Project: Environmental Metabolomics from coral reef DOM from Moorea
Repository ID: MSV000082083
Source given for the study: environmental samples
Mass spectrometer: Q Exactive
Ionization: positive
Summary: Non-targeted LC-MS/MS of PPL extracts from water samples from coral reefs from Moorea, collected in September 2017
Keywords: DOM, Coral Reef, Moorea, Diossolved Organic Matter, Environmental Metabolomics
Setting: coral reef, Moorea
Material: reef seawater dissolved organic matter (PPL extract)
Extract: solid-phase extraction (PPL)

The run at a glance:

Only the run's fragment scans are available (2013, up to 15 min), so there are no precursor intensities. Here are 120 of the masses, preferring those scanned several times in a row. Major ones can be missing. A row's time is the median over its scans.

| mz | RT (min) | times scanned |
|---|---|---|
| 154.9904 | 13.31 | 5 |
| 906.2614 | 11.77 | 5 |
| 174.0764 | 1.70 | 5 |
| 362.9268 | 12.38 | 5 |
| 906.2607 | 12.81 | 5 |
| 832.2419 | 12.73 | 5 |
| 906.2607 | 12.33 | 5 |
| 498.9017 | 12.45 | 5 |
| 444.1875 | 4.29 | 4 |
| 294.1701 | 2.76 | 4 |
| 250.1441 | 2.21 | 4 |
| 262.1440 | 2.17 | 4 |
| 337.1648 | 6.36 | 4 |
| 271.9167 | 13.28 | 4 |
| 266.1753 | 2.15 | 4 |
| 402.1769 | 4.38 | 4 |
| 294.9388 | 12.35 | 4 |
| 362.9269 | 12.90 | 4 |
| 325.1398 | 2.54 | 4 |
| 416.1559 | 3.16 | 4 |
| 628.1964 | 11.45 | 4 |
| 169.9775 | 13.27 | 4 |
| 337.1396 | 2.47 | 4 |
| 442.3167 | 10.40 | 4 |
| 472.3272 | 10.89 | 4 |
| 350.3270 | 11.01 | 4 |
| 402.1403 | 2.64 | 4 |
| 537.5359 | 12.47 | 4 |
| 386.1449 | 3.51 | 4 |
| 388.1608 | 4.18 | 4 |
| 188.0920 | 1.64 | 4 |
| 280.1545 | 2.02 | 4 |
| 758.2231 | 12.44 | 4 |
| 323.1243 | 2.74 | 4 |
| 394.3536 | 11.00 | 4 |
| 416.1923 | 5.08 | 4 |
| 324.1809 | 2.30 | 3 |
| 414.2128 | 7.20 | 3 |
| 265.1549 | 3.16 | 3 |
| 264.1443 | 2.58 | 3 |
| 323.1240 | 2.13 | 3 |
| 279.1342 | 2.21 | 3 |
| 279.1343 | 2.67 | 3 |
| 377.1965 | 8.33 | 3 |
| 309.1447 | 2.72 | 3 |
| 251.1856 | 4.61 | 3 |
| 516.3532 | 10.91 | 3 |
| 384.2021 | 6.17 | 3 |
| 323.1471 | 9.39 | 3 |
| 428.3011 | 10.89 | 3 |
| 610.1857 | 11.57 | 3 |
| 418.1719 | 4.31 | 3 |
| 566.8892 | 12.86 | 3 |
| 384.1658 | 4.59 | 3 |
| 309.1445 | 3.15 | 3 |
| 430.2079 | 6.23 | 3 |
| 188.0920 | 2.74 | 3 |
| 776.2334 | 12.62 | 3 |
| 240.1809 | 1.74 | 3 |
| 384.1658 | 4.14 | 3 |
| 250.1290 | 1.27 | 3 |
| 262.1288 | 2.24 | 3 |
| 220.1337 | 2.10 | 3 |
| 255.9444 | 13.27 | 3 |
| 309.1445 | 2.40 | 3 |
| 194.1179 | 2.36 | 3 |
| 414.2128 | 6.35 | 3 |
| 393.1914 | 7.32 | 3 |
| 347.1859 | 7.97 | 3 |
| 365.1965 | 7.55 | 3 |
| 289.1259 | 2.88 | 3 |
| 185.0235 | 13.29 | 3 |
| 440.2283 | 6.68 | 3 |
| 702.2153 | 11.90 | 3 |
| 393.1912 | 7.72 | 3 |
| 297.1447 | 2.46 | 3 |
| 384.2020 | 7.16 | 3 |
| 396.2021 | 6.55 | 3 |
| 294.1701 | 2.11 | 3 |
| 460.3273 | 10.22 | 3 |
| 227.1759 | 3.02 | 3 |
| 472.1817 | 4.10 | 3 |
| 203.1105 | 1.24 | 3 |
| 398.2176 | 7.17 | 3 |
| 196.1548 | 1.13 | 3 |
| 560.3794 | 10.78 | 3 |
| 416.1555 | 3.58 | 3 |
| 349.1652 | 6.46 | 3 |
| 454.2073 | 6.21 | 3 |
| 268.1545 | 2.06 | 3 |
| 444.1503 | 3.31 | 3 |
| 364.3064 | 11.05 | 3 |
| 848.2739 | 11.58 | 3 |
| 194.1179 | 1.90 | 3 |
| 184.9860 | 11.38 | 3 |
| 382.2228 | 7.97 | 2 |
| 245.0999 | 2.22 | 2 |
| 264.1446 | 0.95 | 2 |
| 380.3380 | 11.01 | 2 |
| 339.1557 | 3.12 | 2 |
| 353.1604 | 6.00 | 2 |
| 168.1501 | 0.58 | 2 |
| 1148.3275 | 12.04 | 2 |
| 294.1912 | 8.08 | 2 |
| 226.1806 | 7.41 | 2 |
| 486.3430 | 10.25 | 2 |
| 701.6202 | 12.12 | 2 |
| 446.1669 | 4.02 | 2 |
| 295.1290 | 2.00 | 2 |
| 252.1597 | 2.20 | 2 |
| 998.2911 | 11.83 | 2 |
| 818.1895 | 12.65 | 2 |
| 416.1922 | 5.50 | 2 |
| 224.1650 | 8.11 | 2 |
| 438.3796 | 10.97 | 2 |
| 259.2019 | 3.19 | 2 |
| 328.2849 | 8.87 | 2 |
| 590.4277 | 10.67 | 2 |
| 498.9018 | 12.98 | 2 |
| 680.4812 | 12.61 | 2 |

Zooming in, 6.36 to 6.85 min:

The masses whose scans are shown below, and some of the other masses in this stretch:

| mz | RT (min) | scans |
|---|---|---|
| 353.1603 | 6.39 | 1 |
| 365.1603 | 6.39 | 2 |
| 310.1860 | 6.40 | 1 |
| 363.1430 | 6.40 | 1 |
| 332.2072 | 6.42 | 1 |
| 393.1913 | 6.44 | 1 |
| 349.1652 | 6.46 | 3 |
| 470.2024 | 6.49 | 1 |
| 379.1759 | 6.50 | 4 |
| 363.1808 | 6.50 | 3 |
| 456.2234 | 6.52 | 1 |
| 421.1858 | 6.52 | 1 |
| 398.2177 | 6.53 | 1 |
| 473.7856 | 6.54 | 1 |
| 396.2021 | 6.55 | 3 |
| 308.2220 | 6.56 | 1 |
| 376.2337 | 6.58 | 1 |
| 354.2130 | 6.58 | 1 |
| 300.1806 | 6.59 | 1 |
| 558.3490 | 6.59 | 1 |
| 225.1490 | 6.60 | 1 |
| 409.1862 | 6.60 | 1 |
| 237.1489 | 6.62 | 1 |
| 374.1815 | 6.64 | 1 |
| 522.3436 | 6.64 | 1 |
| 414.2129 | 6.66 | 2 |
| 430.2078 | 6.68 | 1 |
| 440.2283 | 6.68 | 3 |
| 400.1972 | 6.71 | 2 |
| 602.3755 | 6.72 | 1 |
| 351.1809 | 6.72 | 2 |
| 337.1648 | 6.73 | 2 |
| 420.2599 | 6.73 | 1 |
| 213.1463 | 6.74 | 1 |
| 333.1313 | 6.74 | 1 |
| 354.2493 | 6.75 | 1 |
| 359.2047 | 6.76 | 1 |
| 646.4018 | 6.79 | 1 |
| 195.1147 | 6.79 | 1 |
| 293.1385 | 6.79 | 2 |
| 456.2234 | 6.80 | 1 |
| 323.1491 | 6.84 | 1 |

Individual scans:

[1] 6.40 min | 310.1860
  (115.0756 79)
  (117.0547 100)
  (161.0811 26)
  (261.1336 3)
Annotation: Ion formula probably C13H28NO7+.
Peak formulas, by exact mass: 115.0756 C6H11O2+ loss of C7H17NO5; 117.0547 C5H9O3+ loss of C8H19NO4; 161.0811 C7H13O4+ loss of C6H15NO3

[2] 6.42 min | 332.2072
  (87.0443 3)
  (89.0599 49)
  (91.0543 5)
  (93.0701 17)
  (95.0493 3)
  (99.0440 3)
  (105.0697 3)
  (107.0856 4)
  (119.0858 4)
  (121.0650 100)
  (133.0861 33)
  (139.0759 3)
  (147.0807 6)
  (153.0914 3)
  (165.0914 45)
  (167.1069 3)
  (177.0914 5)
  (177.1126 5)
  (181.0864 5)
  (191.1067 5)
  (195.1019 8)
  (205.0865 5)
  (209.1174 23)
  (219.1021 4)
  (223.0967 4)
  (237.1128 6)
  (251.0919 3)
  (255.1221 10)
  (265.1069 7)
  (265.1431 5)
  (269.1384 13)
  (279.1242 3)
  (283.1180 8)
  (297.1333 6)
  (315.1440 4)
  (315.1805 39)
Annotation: C16H30NO6+; most likely C16H26O6 as [M+NH4]+. No structure assigned.
Chance of each structure for C16H26O6 [M+NH4]+: 2-[2-[2-[2-(2-phenoxyethoxy)ethoxy]ethoxy]ethoxy]ethanol, OCCOCCOCCOCCOCCOc1ccccc1 (0.44); 2,5,8,11,14,17-hexaoxabicyclo[16.4.0]docosa-19,21-diene, C1=CC2OCCOCCOCCOCCOCCOC2C=C1 (0.03); not listed (0.53)
Peak formulas, by exact mass: 89.0599 C4H9O2+; 91.0543 C7H7+; 93.0701 C7H9+; 107.0856 C8H11+; 121.0650 C8H9O+; 133.0861 C6H13O3+ loss of C10H17NO3; 147.0807 C10H11O+; 165.0914 C10H13O2+; 177.0914 C11H13O2+; 177.1126 C8H17O4+ loss of C8H13NO2; 181.0864 C10H13O3+; 219.1021 C13H15O3+; 237.1128 C13H17O4+; 255.1221 C13H19O5+; 265.1431 C15H21O4+; 269.1384 C14H21O5+; 315.1805 C16H27O6+ loss of NH3

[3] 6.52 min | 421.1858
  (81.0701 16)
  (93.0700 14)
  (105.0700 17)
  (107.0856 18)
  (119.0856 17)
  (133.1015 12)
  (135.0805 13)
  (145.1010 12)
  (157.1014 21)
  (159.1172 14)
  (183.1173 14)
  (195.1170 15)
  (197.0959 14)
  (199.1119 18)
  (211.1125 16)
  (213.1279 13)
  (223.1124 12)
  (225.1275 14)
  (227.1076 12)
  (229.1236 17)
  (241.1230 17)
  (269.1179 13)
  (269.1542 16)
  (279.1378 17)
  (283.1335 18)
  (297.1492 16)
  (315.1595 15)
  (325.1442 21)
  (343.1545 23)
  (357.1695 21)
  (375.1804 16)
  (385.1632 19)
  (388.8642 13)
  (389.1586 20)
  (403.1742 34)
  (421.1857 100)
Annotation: Ion formula C22H29O8+; adduct and structure open.
Peak formulas, by exact mass: 81.0701 C6H9+; 93.0700 C7H9+; 105.0700 C8H9+; 107.0856 C8H11+; 119.0856 C9H11+; 133.1015 C10H13+; 135.0805 C9H11O+; 145.1010 C11H13+; 157.1014 C12H13+; 159.1172 C12H15+; 183.1173 C14H15+; 195.1170 C15H15+; 197.0959 C14H13O+; 199.1119 C14H15O+; 211.1125 C15H15O+; 213.1279 C15H17O+; 223.1124 C16H15O+ loss of C6H14O7; 225.1275 C16H17O+ loss of C6H12O7; 227.1076 C15H15O2+ loss of C7H14O6; 229.1236 C15H17O2+ loss of C7H12O6; 241.1230 C16H17O2+ loss of C6H12O6; 269.1179 C17H17O3+ loss of C5H12O5; 269.1542 C18H21O2+ loss of C4H8O6; 279.1378 C19H19O2+; 283.1335 C18H19O3+ loss of C4H10O5; 297.1492 C19H21O3+ loss of C3H8O5; 315.1595 C19H23O4+ loss of C3H6O4; 325.1442 C20H21O4+; 343.1545 C20H23O5+ loss of C2H6O3; 357.1695 C21H25O5+ loss of CH2O2 + H2O; 375.1804 C21H27O6+ loss of CH2O2; 389.1586 C21H25O7+ loss of CH4O; 403.1742 C22H27O7+ loss of H2O; 421.1857 precursor

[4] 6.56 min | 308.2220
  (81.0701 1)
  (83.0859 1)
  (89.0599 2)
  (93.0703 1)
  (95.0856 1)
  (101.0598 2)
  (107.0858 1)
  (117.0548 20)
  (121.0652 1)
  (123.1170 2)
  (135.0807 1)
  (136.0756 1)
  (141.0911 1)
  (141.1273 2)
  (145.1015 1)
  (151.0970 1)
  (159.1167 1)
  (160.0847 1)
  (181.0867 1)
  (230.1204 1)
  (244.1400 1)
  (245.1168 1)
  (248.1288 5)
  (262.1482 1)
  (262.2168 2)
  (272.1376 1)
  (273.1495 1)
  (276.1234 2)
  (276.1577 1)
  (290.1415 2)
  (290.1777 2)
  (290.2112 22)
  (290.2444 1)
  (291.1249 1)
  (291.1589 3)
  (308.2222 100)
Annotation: C18H30NO3+; most likely C18H29NO3 as [M+H]+. No structure assigned.
Chance of each structure for C18H29NO3 [M+H]+: O=C(O)CC1(CN2CC3(CCCCC3)CC2=O)CCCCC1 (0.29); not listed (0.71)
Peak formulas, by exact mass: 101.0598 C5H9O2+; 107.0858 C8H11+; 117.0548 C5H9O3+ loss of C13H21N; 123.1170 C9H15+ loss of C9H15NO3; 141.1273 C9H17O+ loss of C9H13NO2; 159.1167 C12H15+ loss of C6H15NO3; 262.2168 C17H28NO+ loss of CH2O2; 290.2112 C18H28NO2+ loss of H2O; 308.2222 precursor

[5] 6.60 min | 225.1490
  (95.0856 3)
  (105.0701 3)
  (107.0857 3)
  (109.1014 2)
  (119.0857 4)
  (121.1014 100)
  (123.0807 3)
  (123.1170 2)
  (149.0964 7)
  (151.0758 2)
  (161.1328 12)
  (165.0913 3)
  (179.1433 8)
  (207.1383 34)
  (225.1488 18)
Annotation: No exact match. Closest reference: 2-Methyl-3-methoxy-4-phenylbutyric acid, COC(Cc1ccccc1)C(C)C(=O)O ([M+H]+ 209.1172), shifted by +16.0313 (+CH4). Formula C13H20O3, [M+H]+. The scaffold is a hypothesis.
Peak formulas, by exact mass: 95.0856 C7H11+ loss of C6H10O3; 105.0701 C8H9+ loss of C5H12O3; 107.0857 C8H11+ loss of C5H10O3; 109.1014 C8H13+ loss of C5H8O3; 119.0857 C9H11+ loss of C4H10O3; 121.1014 C9H13+ loss of C4H8O3; 123.0807 C8H11O+ loss of C5H10O2; 123.1170 C9H15+ loss of C4H6O3; 149.0964 C10H13O+ loss of C3H8O2; 161.1328 C12H17+ loss of CH2O2 + H2O; 165.0913 C10H13O2+ loss of C3H8O; 179.1433 C12H19O+ loss of CH2O2; 207.1383 C13H19O2+ loss of H2O; 225.1488 precursor

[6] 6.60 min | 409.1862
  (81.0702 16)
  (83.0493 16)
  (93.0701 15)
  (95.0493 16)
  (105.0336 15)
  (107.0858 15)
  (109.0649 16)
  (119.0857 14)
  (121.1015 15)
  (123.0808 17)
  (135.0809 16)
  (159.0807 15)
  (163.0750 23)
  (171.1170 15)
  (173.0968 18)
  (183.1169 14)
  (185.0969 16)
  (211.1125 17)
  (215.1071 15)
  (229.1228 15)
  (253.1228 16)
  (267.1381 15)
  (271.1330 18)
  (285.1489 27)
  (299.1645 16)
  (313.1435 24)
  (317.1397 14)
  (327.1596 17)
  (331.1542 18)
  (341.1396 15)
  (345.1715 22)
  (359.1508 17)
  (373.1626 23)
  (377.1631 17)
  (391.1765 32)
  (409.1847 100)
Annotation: Ion formula C21H29O8+; adduct and structure open.
Peak formulas, by exact mass: 81.0702 C6H9+; 83.0493 C5H7O+; 93.0701 C7H9+; 95.0493 C6H7O+; 105.0336 C7H5O+; 107.0858 C8H11+; 109.0649 C7H9O+; 119.0857 C9H11+; 121.1015 C9H13+; 123.0808 C8H11O+; 135.0809 C9H11O+; 159.0807 C11H11O+; 163.0750 C10H11O2+; 171.1170 C13H15+; 173.0968 C12H13O+; 183.1169 C14H15+; 185.0969 C13H13O+; 211.1125 C15H15O+ loss of C6H14O7; 215.1071 C14H15O2+ loss of C7H14O6; 229.1228 C15H17O2+ loss of C6H12O6; 267.1381 C18H19O2+; 271.1330 C17H19O3+ loss of C4H10O5; 285.1489 C18H21O3+ loss of C3H8O5; 299.1645 C19H23O3+ loss of C2H6O5; 313.1435 C19H21O4+; 317.1397 C18H21O5+ loss of C3H8O3; 327.1596 C20H23O4+; 331.1542 C19H23O5+ loss of C2H6O3; 341.1396 C20H21O5+; 345.1715 C20H25O5+ loss of CH2O2 + H2O; 359.1508 C20H23O6+; 391.1765 C21H27O7+ loss of H2O; 409.1847 precursor

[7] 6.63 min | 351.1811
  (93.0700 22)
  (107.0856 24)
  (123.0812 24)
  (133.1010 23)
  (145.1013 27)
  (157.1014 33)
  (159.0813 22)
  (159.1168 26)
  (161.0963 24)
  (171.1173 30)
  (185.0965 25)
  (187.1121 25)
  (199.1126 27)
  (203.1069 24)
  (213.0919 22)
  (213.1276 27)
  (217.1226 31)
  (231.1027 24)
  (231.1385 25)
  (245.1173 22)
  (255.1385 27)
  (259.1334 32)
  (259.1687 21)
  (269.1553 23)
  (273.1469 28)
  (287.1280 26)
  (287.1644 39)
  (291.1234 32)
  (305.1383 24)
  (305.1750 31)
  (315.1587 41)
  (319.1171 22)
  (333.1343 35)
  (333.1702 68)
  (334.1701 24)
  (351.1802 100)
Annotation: Ion formula C19H27O6+; adduct and structure open.
Peak formulas, by exact mass: 93.0700 C7H9+; 107.0856 C8H11+; 123.0812 C8H11O+; 133.1010 C10H13+; 145.1013 C11H13+; 157.1014 C12H13+ loss of C7H14O6; 159.0813 C11H11O+ loss of C8H16O5; 159.1168 C12H15+ loss of C7H12O6; 161.0963 C11H13O+ loss of C8H14O5; 171.1173 C13H15+ loss of C6H12O6; 185.0965 C13H13O+ loss of C6H14O5; 187.1121 C13H15O+ loss of C6H12O5; 199.1126 C14H15O+ loss of C5H12O5; 203.1069 C13H15O2+ loss of C6H12O4; 213.1276 C15H17O+ loss of C4H10O5; 217.1226 C14H17O2+ loss of C5H10O4; 231.1027 C14H15O3+ loss of C5H12O3; 231.1385 C15H19O2+ loss of C4H8O4; 245.1173 C15H17O3+ loss of C4H10O3; 255.1385 C17H19O2+; 259.1334 C16H19O3+ loss of C3H8O3; 259.1687 C17H23O2+ loss of C2H4O4; 287.1280 C17H19O4+; 287.1644 C18H23O3+ loss of CH2O2 + H2O; 291.1234 C16H19O5+ loss of C3H8O; 305.1383 C17H21O5+ loss of C2H6O; 305.1750 C18H25O4+ loss of CH2O2; 315.1587 C19H23O4+ loss of 2 H2O; 333.1702 C19H25O5+ loss of H2O; 351.1802 precursor

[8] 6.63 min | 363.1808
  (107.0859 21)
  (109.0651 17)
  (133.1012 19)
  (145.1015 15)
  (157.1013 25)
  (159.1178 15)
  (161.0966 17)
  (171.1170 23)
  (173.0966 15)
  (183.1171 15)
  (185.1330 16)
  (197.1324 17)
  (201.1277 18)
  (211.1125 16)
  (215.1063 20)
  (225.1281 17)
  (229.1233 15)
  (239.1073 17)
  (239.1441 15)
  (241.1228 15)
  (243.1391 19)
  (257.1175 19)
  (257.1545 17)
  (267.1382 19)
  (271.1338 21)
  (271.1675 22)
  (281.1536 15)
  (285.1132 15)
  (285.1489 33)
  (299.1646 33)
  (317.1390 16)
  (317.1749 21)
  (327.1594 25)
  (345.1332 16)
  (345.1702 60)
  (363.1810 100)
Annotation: Ion formula C20H27O6+; adduct and structure open.
Peak formulas, by exact mass: 107.0859 C8H11+; 109.0651 C7H9O+; 133.1012 C10H13+; 145.1015 C11H13+; 157.1013 C12H13+; 159.1178 C12H15+; 161.0966 C11H13O+; 171.1170 C13H15+ loss of C7H12O6; 173.0966 C12H13O+ loss of C8H14O5; 183.1171 C14H15+ loss of C6H12O6; 185.1330 C14H17+ loss of C6H10O6; 197.1324 C15H17+ loss of C5H10O6; 201.1277 C14H17O+ loss of C6H10O5; 211.1125 C15H15O+ loss of C5H12O5; 215.1063 C14H15O2+ loss of C6H12O4; 225.1281 C16H17O+ loss of C4H10O5; 229.1233 C15H17O2+ loss of C5H10O4; 239.1441 C17H19O+ loss of C3H8O5; 241.1228 C16H17O2+ loss of C4H10O4; 243.1391 C16H19O2+ loss of C4H8O4; 257.1175 C16H17O3+ loss of C4H10O3; 257.1545 C17H21O2+ loss of C3H6O4; 267.1382 C18H19O2+; 271.1338 C17H19O3+ loss of C3H8O3; 281.1536 C19H21O2+; 285.1132 C17H17O4+; 285.1489 C18H21O3+ loss of C2H6O3; 299.1646 C19H23O3+ loss of CH2O2 + H2O; 317.1390 C18H21O5+ loss of C2H6O; 317.1749 C19H25O4+ loss of CH2O2; 327.1594 C20H23O4+ loss of 2 H2O; 345.1702 C20H25O5+ loss of H2O; 363.1810 precursor

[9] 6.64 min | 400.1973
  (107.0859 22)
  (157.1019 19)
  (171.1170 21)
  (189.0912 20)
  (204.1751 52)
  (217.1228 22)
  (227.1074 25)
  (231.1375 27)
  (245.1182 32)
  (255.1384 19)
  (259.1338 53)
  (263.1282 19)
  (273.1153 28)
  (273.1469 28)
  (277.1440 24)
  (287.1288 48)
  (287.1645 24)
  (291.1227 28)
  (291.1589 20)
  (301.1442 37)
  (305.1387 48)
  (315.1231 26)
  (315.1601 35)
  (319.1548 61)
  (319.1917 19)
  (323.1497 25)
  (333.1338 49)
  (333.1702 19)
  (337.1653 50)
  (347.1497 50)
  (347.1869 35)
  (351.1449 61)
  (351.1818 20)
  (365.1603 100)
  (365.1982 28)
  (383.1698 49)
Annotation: Ion formula C19H30NO8+; adduct and structure open.
Peak formulas, by exact mass: 107.0859 C8H11+; 157.1019 C12H13+; 171.1170 C13H15+; 189.0912 C12H13O2+; 204.1751 C14H22N+ loss of C5H8O8; 217.1228 C14H17O2+ loss of C5H13NO6; 231.1375 C15H19O2+ loss of C4H11NO6; 255.1384 C17H19O2+; 259.1338 C16H19O3+; 263.1282 C15H19O4+ loss of C4H11NO4; 277.1440 C16H21O4+ loss of C3H9NO4; 287.1288 C17H19O4+; 287.1645 C18H23O3+; 291.1227 C16H19O5+; 291.1589 C17H23O4+ loss of C2H7NO4; 301.1442 C18H21O4+; 305.1387 C17H21O5+; 315.1231 C18H19O5+; 319.1548 C18H23O5+; 323.1497 C17H23O6+ loss of C2H7NO2; 333.1338 C18H21O6+; 337.1653 C18H25O6+ loss of CH5NO2; 347.1497 C19H23O6+ loss of 2 H2O + NH3; 351.1449 C18H23O7+; 365.1603 C19H25O7+ loss of H2O + NH3; 383.1698 C19H27O8+ loss of NH3

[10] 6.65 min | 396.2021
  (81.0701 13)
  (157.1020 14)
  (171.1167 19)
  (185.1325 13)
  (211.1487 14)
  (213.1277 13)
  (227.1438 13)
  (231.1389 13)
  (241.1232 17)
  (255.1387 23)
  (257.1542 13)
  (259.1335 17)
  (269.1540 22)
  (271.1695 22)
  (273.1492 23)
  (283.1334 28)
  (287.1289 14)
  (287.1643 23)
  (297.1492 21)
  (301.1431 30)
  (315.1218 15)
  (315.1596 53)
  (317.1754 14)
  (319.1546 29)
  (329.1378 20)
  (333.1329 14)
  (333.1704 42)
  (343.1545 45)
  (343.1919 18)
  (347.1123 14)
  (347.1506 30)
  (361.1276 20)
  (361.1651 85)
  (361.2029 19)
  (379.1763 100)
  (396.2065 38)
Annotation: C20H30NO7+; most likely C20H26O7 as [M+NH4]+. No structure assigned.
Peak formulas, by exact mass: 81.0701 C6H9+; 157.1020 C12H13+; 171.1167 C13H15+; 185.1325 C14H17+; 211.1487 C16H19+ loss of C4H11NO7; 213.1277 C15H17O+ loss of C5H13NO6; 227.1438 C16H19O+ loss of C4H11NO6; 231.1389 C15H19O2+ loss of C5H11NO5; 255.1387 C17H19O2+; 257.1542 C17H21O2+ loss of C3H9NO5; 259.1335 C16H19O3+ loss of C4H11NO4; 269.1540 C18H21O2+; 271.1695 C18H23O2+ loss of C2H7NO5; 273.1492 C17H21O3+ loss of C3H9NO4; 283.1334 C18H19O3+; 287.1289 C17H19O4+; 287.1643 C18H23O3+ loss of C2H7NO4; 297.1492 C19H21O3+; 301.1431 C18H21O4+; 315.1596 C19H23O4+; 317.1754 C19H25O4+ loss of CH5NO3; 319.1546 C18H23O5+ loss of C2H7NO2; 329.1378 C19H21O5+; 333.1329 C18H21O6+; 333.1704 C19H25O5+ loss of CH5NO2; 343.1545 C20H23O5+ loss of 2 H2O + NH3; 347.1506 C19H23O6+; 361.1651 C20H25O6+ loss of H2O + NH3; 379.1763 C20H27O7+ loss of NH3; 396.2065 precursor

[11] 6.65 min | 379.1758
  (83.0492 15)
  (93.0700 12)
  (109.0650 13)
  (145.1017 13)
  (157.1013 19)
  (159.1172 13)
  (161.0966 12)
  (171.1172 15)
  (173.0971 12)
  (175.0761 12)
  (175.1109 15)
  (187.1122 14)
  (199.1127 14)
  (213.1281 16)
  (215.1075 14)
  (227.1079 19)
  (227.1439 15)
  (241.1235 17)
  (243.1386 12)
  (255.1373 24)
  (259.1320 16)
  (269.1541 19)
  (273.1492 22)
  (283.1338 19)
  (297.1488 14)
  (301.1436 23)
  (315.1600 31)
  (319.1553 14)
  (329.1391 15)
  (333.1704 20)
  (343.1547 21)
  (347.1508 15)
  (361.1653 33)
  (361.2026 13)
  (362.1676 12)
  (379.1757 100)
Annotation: Ion formula C20H27O7+; adduct and structure open.
Peak formulas, by exact mass: 83.0492 C5H7O+; 93.0700 C7H9+; 109.0650 C7H9O+; 145.1017 C11H13+; 157.1013 C12H13+; 159.1172 C12H15+; 161.0966 C11H13O+; 171.1172 C13H15+; 173.0971 C12H13O+; 175.0761 C11H11O2+; 187.1122 C13H15O+ loss of C7H12O6; 199.1127 C14H15O+ loss of C6H12O6; 213.1281 C15H17O+ loss of C5H10O6; 215.1075 C14H15O2+ loss of C6H12O5; 227.1079 C15H15O2+ loss of C5H12O5; 227.1439 C16H19O+ loss of C4H8O6; 241.1235 C16H17O2+ loss of C4H10O5; 243.1386 C16H19O2+ loss of C4H8O5; 255.1373 C17H19O2+ loss of C3H8O5; 269.1541 C18H21O2+ loss of C2H6O5; 273.1492 C17H21O3+ loss of C3H6O4; 283.1338 C18H19O3+; 297.1488 C19H21O3+; 301.1436 C18H21O4+ loss of C2H6O3; 315.1600 C19H23O4+ loss of CH2O2 + H2O; 319.1553 C18H23O5+ loss of C2H4O2; 329.1391 C19H21O5+; 333.1704 C19H25O5+ loss of CH2O2; 343.1547 C20H23O5+ loss of 2 H2O; 347.1508 C19H23O6+ loss of CH4O; 361.1653 C20H25O6+ loss of H2O; 379.1757 precursor

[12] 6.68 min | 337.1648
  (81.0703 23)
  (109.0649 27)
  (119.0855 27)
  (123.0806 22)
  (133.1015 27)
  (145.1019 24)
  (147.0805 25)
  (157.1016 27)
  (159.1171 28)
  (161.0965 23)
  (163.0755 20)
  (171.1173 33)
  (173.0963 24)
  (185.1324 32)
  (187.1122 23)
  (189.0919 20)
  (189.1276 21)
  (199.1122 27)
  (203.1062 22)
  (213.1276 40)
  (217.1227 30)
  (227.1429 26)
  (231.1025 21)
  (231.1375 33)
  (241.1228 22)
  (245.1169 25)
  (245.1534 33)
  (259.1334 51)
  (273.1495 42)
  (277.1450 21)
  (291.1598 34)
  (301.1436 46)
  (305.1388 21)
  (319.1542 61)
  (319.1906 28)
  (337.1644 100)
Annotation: Ion formula C18H25O6+; adduct and structure open.
Peak formulas, by exact mass: 81.0703 C6H9+; 109.0649 C7H9O+; 119.0855 C9H11+; 123.0806 C8H11O+; 133.1015 C10H13+; 145.1019 C11H13+ loss of C7H12O6; 147.0805 C10H11O+ loss of C8H14O5; 157.1016 C12H13+ loss of C6H12O6; 159.1171 C12H15+ loss of C6H10O6; 161.0965 C11H13O+ loss of C7H12O5; 163.0755 C10H11O2+ loss of C8H14O4; 171.1173 C13H15+ loss of C5H10O6; 173.0963 C12H13O+ loss of C6H12O5; 185.1324 C14H17+ loss of C4H8O6; 187.1122 C13H15O+ loss of C5H10O5; 189.0919 C12H13O2+ loss of C6H12O4; 189.1276 C13H17O+ loss of C5H8O5; 199.1122 C14H15O+ loss of C4H10O5; 203.1062 C13H15O2+ loss of C5H10O4; 213.1276 C15H17O+ loss of C3H8O5; 217.1227 C14H17O2+ loss of C4H8O4; 227.1429 C16H19O+ loss of C2H6O5; 231.1025 C14H15O3+ loss of C4H10O3; 231.1375 C15H19O2+ loss of C3H6O4; 241.1228 C16H17O2+; 245.1169 C15H17O3+ loss of C3H8O3; 245.1534 C16H21O2+ loss of C2H4O4; 259.1334 C16H19O3+ loss of C2H6O3; 273.1495 C17H21O3+ loss of CH2O2 + H2O; 277.1450 C16H21O4+ loss of C2H4O2; 291.1598 C17H23O4+ loss of CH2O2; 301.1436 C18H21O4+ loss of 2 H2O; 305.1388 C17H21O5+ loss of CH4O; 319.1542 C18H23O5+ loss of H2O; 337.1644 precursor

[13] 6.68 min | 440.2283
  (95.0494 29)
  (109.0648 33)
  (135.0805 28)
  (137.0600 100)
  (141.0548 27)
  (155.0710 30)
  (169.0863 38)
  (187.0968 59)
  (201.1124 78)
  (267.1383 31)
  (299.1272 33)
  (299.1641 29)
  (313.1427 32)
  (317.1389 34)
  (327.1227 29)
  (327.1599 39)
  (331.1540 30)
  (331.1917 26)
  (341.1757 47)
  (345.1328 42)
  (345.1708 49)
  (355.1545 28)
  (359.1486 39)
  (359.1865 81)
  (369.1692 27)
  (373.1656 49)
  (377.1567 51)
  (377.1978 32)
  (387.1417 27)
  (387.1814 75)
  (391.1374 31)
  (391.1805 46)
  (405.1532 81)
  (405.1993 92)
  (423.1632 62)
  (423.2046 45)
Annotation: C22H34NO8+; most likely C22H30O8 as [M+NH4]+. No structure assigned.
Peak formulas, by exact mass: 95.0494 C6H7O+; 109.0648 C7H9O+; 135.0805 C9H11O+; 137.0600 C8H9O2+; 141.0548 C7H9O3+; 155.0710 C8H11O3+; 169.0863 C9H13O3+; 187.0968 C9H15O4+; 201.1124 C10H17O4+; 299.1641 C19H23O3+; 313.1427 C19H21O4+; 327.1227 C19H19O5+; 327.1599 C20H23O4+; 331.1540 C19H23O5+; 331.1917 C20H27O4+ loss of C2H7NO4; 341.1757 C21H25O4+; 345.1328 C19H21O6+; 345.1708 C20H25O5+; 355.1545 C21H23O5+; 359.1486 C20H23O6+; 359.1865 C21H27O5+; 369.1692 C22H25O5+; 373.1656 C21H25O6+; 377.1978 C21H29O6+ loss of CH5NO2; 387.1814 C22H27O6+ loss of 2 H2O + NH3

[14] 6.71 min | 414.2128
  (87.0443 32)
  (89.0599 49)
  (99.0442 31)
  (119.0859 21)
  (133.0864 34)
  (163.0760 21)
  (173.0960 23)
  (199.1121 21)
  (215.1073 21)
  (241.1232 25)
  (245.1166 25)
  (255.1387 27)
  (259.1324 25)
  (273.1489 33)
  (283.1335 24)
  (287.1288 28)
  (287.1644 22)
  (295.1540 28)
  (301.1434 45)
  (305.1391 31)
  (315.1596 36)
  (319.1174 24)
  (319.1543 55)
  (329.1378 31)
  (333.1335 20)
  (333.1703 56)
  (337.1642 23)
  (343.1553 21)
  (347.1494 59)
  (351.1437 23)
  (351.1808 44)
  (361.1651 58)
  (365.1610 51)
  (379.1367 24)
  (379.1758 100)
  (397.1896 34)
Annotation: C20H32NO8+; most likely C20H28O8 as [M+NH4]+. No structure assigned.
Peak formulas, by exact mass: 87.0443 C4H7O2+; 89.0599 C4H9O2+; 99.0442 C5H7O2+; 119.0859 C9H11+; 133.0864 C6H13O3+; 163.0760 C10H11O2+; 173.0960 C12H13O+; 199.1121 C14H15O+; 215.1073 C14H15O2+; 255.1387 C17H19O2+; 273.1489 C17H21O3+; 283.1335 C18H19O3+; 287.1288 C17H19O4+; 287.1644 C18H23O3+; 295.1540 C16H23O5+ loss of C4H9NO3; 301.1434 C18H21O4+; 305.1391 C17H21O5+; 315.1596 C19H23O4+; 319.1174 C17H19O6+; 319.1543 C18H23O5+; 329.1378 C19H21O5+; 333.1335 C18H21O6+; 333.1703 C19H25O5+; 337.1642 C18H25O6+ loss of C2H7NO2; 343.1553 C20H23O5+; 347.1494 C19H23O6+; 351.1437 C18H23O7+; 351.1808 C19H27O6+ loss of CH5NO2; 361.1651 C20H25O6+ loss of 2 H2O + NH3; 365.1610 C19H25O7+; 379.1758 C20H27O7+ loss of H2O + NH3

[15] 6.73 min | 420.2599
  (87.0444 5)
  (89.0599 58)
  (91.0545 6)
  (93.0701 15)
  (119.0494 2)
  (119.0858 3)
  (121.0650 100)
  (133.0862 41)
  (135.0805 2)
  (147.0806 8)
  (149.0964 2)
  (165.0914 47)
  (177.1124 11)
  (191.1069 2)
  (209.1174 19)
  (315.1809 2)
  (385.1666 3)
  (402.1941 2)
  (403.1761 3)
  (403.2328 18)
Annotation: [M+NH4]+ of C20H34O8, probably OCCOCCOCCOCCOCCOCCOCCOc1ccccc1. Class: Phenol ethers.
Chance of each structure for C20H34O8 [M+NH4]+: OCCOCCOCCOCCOCCOCCOCCOc1ccccc1 (0.78); not listed (0.22)
Peak formulas, by exact mass: 87.0444 C4H7O2+; 89.0599 C4H9O2+ (piece *CCOCCO); 91.0545 C7H7+; 93.0701 C7H9+; 121.0650 C8H9O+ (piece *CCOc1ccccc1); 133.0862 C6H13O3+ (piece *CCOCCOCCO); 147.0806 C10H11O+; 165.0914 C10H13O2+ (piece *CCOCCOc1ccccc1); 177.1124 C8H17O4+ (piece *CCOCCOCCOCCO); 209.1174 C12H17O3+ (piece *CCOCCOCCOc1ccccc1); 403.2328 C20H35O8+ loss of NH3

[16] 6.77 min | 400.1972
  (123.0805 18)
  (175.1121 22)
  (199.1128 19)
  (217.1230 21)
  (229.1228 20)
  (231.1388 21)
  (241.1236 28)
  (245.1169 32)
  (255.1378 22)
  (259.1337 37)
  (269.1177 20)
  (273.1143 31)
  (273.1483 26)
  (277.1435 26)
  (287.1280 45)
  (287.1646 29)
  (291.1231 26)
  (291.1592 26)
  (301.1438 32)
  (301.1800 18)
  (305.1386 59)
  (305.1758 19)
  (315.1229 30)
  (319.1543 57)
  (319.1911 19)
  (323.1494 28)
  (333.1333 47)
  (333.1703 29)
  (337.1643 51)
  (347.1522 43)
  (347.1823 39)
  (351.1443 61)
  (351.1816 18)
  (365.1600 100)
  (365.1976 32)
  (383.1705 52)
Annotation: C19H30NO8+; most likely C19H26O8 as [M+NH4]+. No structure assigned.
Peak formulas, by exact mass: 123.0805 C8H11O+; 175.1121 C12H15O+; 199.1128 C14H15O+; 217.1230 C14H17O2+ loss of C5H13NO6; 231.1388 C15H19O2+ loss of C4H11NO6; 241.1236 C16H17O2+; 255.1378 C17H19O2+; 259.1337 C16H19O3+; 269.1177 C17H17O3+; 273.1483 C17H21O3+; 277.1435 C16H21O4+ loss of C3H9NO4; 287.1280 C17H19O4+; 287.1646 C18H23O3+; 291.1231 C16H19O5+; 291.1592 C17H23O4+ loss of C2H7NO4; 301.1438 C18H21O4+; 305.1386 C17H21O5+; 305.1758 C18H25O4+ loss of CH5NO4; 315.1229 C18H19O5+; 319.1543 C18H23O5+; 323.1494 C17H23O6+ loss of C2H7NO2; 333.1333 C18H21O6+; 337.1643 C18H25O6+ loss of CH5NO2; 351.1443 C18H23O7+; 365.1600 C19H25O7+ loss of H2O + NH3; 383.1705 C19H27O8+ loss of NH3

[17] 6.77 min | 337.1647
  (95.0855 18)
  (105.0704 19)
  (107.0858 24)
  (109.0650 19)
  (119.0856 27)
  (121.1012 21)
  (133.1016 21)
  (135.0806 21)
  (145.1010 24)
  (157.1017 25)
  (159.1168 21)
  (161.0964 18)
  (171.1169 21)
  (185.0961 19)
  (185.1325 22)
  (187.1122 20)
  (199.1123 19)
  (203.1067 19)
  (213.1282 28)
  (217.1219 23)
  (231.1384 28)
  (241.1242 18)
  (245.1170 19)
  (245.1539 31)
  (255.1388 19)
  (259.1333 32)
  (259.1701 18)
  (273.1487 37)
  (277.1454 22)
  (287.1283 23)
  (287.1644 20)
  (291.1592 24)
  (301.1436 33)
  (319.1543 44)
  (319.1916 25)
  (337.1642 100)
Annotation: Ion formula C18H25O6+; adduct and structure open.
Peak formulas, by exact mass: 95.0855 C7H11+; 105.0704 C8H9+; 107.0858 C8H11+; 109.0650 C7H9O+; 119.0856 C9H11+; 121.1012 C9H13+; 133.1016 C10H13+; 135.0806 C9H11O+; 145.1010 C11H13+ loss of C7H12O6; 157.1017 C12H13+ loss of C6H12O6; 159.1168 C12H15+ loss of C6H10O6; 161.0964 C11H13O+ loss of C7H12O5; 171.1169 C13H15+ loss of C5H10O6; 185.0961 C13H13O+ loss of C5H12O5; 185.1325 C14H17+ loss of C4H8O6; 187.1122 C13H15O+ loss of C5H10O5; 199.1123 C14H15O+ loss of C4H10O5; 203.1067 C13H15O2+ loss of C5H10O4; 213.1282 C15H17O+ loss of C3H8O5; 217.1219 C14H17O2+ loss of C4H8O4; 231.1384 C15H19O2+ loss of C3H6O4; 245.1170 C15H17O3+ loss of C3H8O3; 245.1539 C16H21O2+ loss of C2H4O4; 255.1388 C17H19O2+; 259.1333 C16H19O3+ loss of C2H6O3; 259.1701 C17H23O2+ loss of CH2O4; 273.1487 C17H21O3+ loss of CH2O2 + H2O; 287.1283 C17H19O4+; 291.1592 C17H23O4+ loss of CH2O2; 301.1436 C18H21O4+ loss of 2 H2O; 319.1543 C18H23O5+ loss of H2O; 337.1642 precursor

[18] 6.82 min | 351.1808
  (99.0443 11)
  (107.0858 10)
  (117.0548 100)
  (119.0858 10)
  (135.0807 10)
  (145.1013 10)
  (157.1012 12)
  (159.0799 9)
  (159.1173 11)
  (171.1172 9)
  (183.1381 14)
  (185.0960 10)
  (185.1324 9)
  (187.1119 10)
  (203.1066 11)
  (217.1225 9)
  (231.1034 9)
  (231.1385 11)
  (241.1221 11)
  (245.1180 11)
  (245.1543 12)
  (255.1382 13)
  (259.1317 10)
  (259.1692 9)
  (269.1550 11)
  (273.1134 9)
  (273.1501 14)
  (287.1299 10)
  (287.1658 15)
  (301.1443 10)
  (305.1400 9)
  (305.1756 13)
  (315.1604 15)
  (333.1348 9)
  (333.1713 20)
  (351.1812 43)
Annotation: Ion formula C19H27O6+; adduct and structure open.
Peak formulas, by exact mass: 99.0443 C5H7O2+; 107.0858 C8H11+; 117.0548 C5H9O3+; 119.0858 C9H11+; 135.0807 C9H11O+; 145.1013 C11H13+; 157.1012 C12H13+ loss of C7H14O6; 159.0799 C11H11O+ loss of C8H16O5; 159.1173 C12H15+ loss of C7H12O6; 171.1172 C13H15+ loss of C6H12O6; 183.1381 C11H19O2+ loss of C8H8O4; 185.0960 C13H13O+ loss of C6H14O5; 185.1324 C14H17+ loss of C5H10O6; 187.1119 C13H15O+ loss of C6H12O5; 203.1066 C13H15O2+ loss of C6H12O4; 217.1225 C14H17O2+ loss of C5H10O4; 231.1385 C15H19O2+ loss of C4H8O4; 241.1221 C16H17O2+; 245.1180 C15H17O3+ loss of C4H10O3; 245.1543 C16H21O2+ loss of C3H6O4; 255.1382 C17H19O2+; 259.1692 C17H23O2+ loss of C2H4O4; 269.1550 C18H21O2+; 273.1134 C16H17O4+; 287.1658 C18H23O3+ loss of CH2O2 + H2O; 301.1443 C18H21O4+; 305.1400 C17H21O5+ loss of C2H6O; 305.1756 C18H25O4+ loss of CH2O2; 315.1604 C19H23O4+ loss of 2 H2O; 333.1713 C19H25O5+ loss of H2O; 351.1812 precursor

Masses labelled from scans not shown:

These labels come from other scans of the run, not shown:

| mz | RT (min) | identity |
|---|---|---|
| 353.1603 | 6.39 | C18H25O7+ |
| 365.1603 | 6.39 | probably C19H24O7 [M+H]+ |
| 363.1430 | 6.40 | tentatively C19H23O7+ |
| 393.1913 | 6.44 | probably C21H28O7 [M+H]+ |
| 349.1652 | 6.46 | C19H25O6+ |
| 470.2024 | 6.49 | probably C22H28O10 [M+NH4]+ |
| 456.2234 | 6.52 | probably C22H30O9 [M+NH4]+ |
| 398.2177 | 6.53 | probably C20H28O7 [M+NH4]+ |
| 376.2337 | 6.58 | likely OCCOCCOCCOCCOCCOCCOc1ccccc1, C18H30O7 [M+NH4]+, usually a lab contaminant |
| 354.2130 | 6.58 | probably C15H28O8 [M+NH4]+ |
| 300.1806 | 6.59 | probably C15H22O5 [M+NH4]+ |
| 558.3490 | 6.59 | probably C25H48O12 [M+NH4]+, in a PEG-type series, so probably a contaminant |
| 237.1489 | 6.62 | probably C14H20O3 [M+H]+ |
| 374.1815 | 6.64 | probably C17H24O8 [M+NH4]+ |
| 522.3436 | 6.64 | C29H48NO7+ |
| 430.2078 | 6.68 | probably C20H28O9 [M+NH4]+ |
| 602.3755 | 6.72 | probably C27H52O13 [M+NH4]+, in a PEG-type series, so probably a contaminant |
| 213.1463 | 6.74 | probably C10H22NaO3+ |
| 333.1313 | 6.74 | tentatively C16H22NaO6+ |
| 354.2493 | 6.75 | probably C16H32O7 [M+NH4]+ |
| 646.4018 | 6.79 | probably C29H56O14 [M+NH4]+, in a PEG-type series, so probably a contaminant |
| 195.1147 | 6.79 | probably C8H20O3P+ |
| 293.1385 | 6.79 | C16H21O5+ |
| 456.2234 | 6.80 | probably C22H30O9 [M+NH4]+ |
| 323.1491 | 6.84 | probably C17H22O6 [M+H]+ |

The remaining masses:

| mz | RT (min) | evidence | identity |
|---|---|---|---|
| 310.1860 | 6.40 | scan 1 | tentatively C13H28NO7+ |
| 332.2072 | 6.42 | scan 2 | probably C16H26O6 [M+NH4]+ |
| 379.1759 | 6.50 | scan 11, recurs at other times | C20H27O7+ (perhaps background, or a peak's tail) |
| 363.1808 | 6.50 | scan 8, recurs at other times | C20H27O6+ (perhaps background, or a peak's tail) |
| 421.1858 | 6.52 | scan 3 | C22H29O8+ |
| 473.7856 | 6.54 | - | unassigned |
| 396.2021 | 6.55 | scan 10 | probably C20H26O7 [M+NH4]+ |
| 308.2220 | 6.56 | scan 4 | probably C18H29NO3 [M+H]+ |
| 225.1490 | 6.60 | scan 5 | probably C13H20O3 [M+H]+ |
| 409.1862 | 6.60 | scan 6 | C21H29O8+ |
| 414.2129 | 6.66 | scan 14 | probably C20H28O8 [M+NH4]+ |
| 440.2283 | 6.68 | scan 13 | probably C22H30O8 [M+NH4]+ |
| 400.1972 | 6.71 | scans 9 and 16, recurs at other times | probably C19H26O8 [M+NH4]+ (perhaps background, or a peak's tail) |
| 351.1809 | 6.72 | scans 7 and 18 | C19H27O6+ |
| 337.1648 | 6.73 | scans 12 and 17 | C18H25O6+ |
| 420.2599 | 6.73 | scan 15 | likely OCCOCCOCCOCCOCCOCCOCCOc1ccccc1, C20H34O8 [M+NH4]+, usually a lab contaminant |
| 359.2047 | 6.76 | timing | probably [M+Na]+ of the molecule that gives 354.2493 (C16H32O7) |

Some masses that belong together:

- At 6.75 min, 2 masses probably come from one molecule, C16H32O7: 354.2493 [M+NH4]+ and 359.2047 [M+Na]+.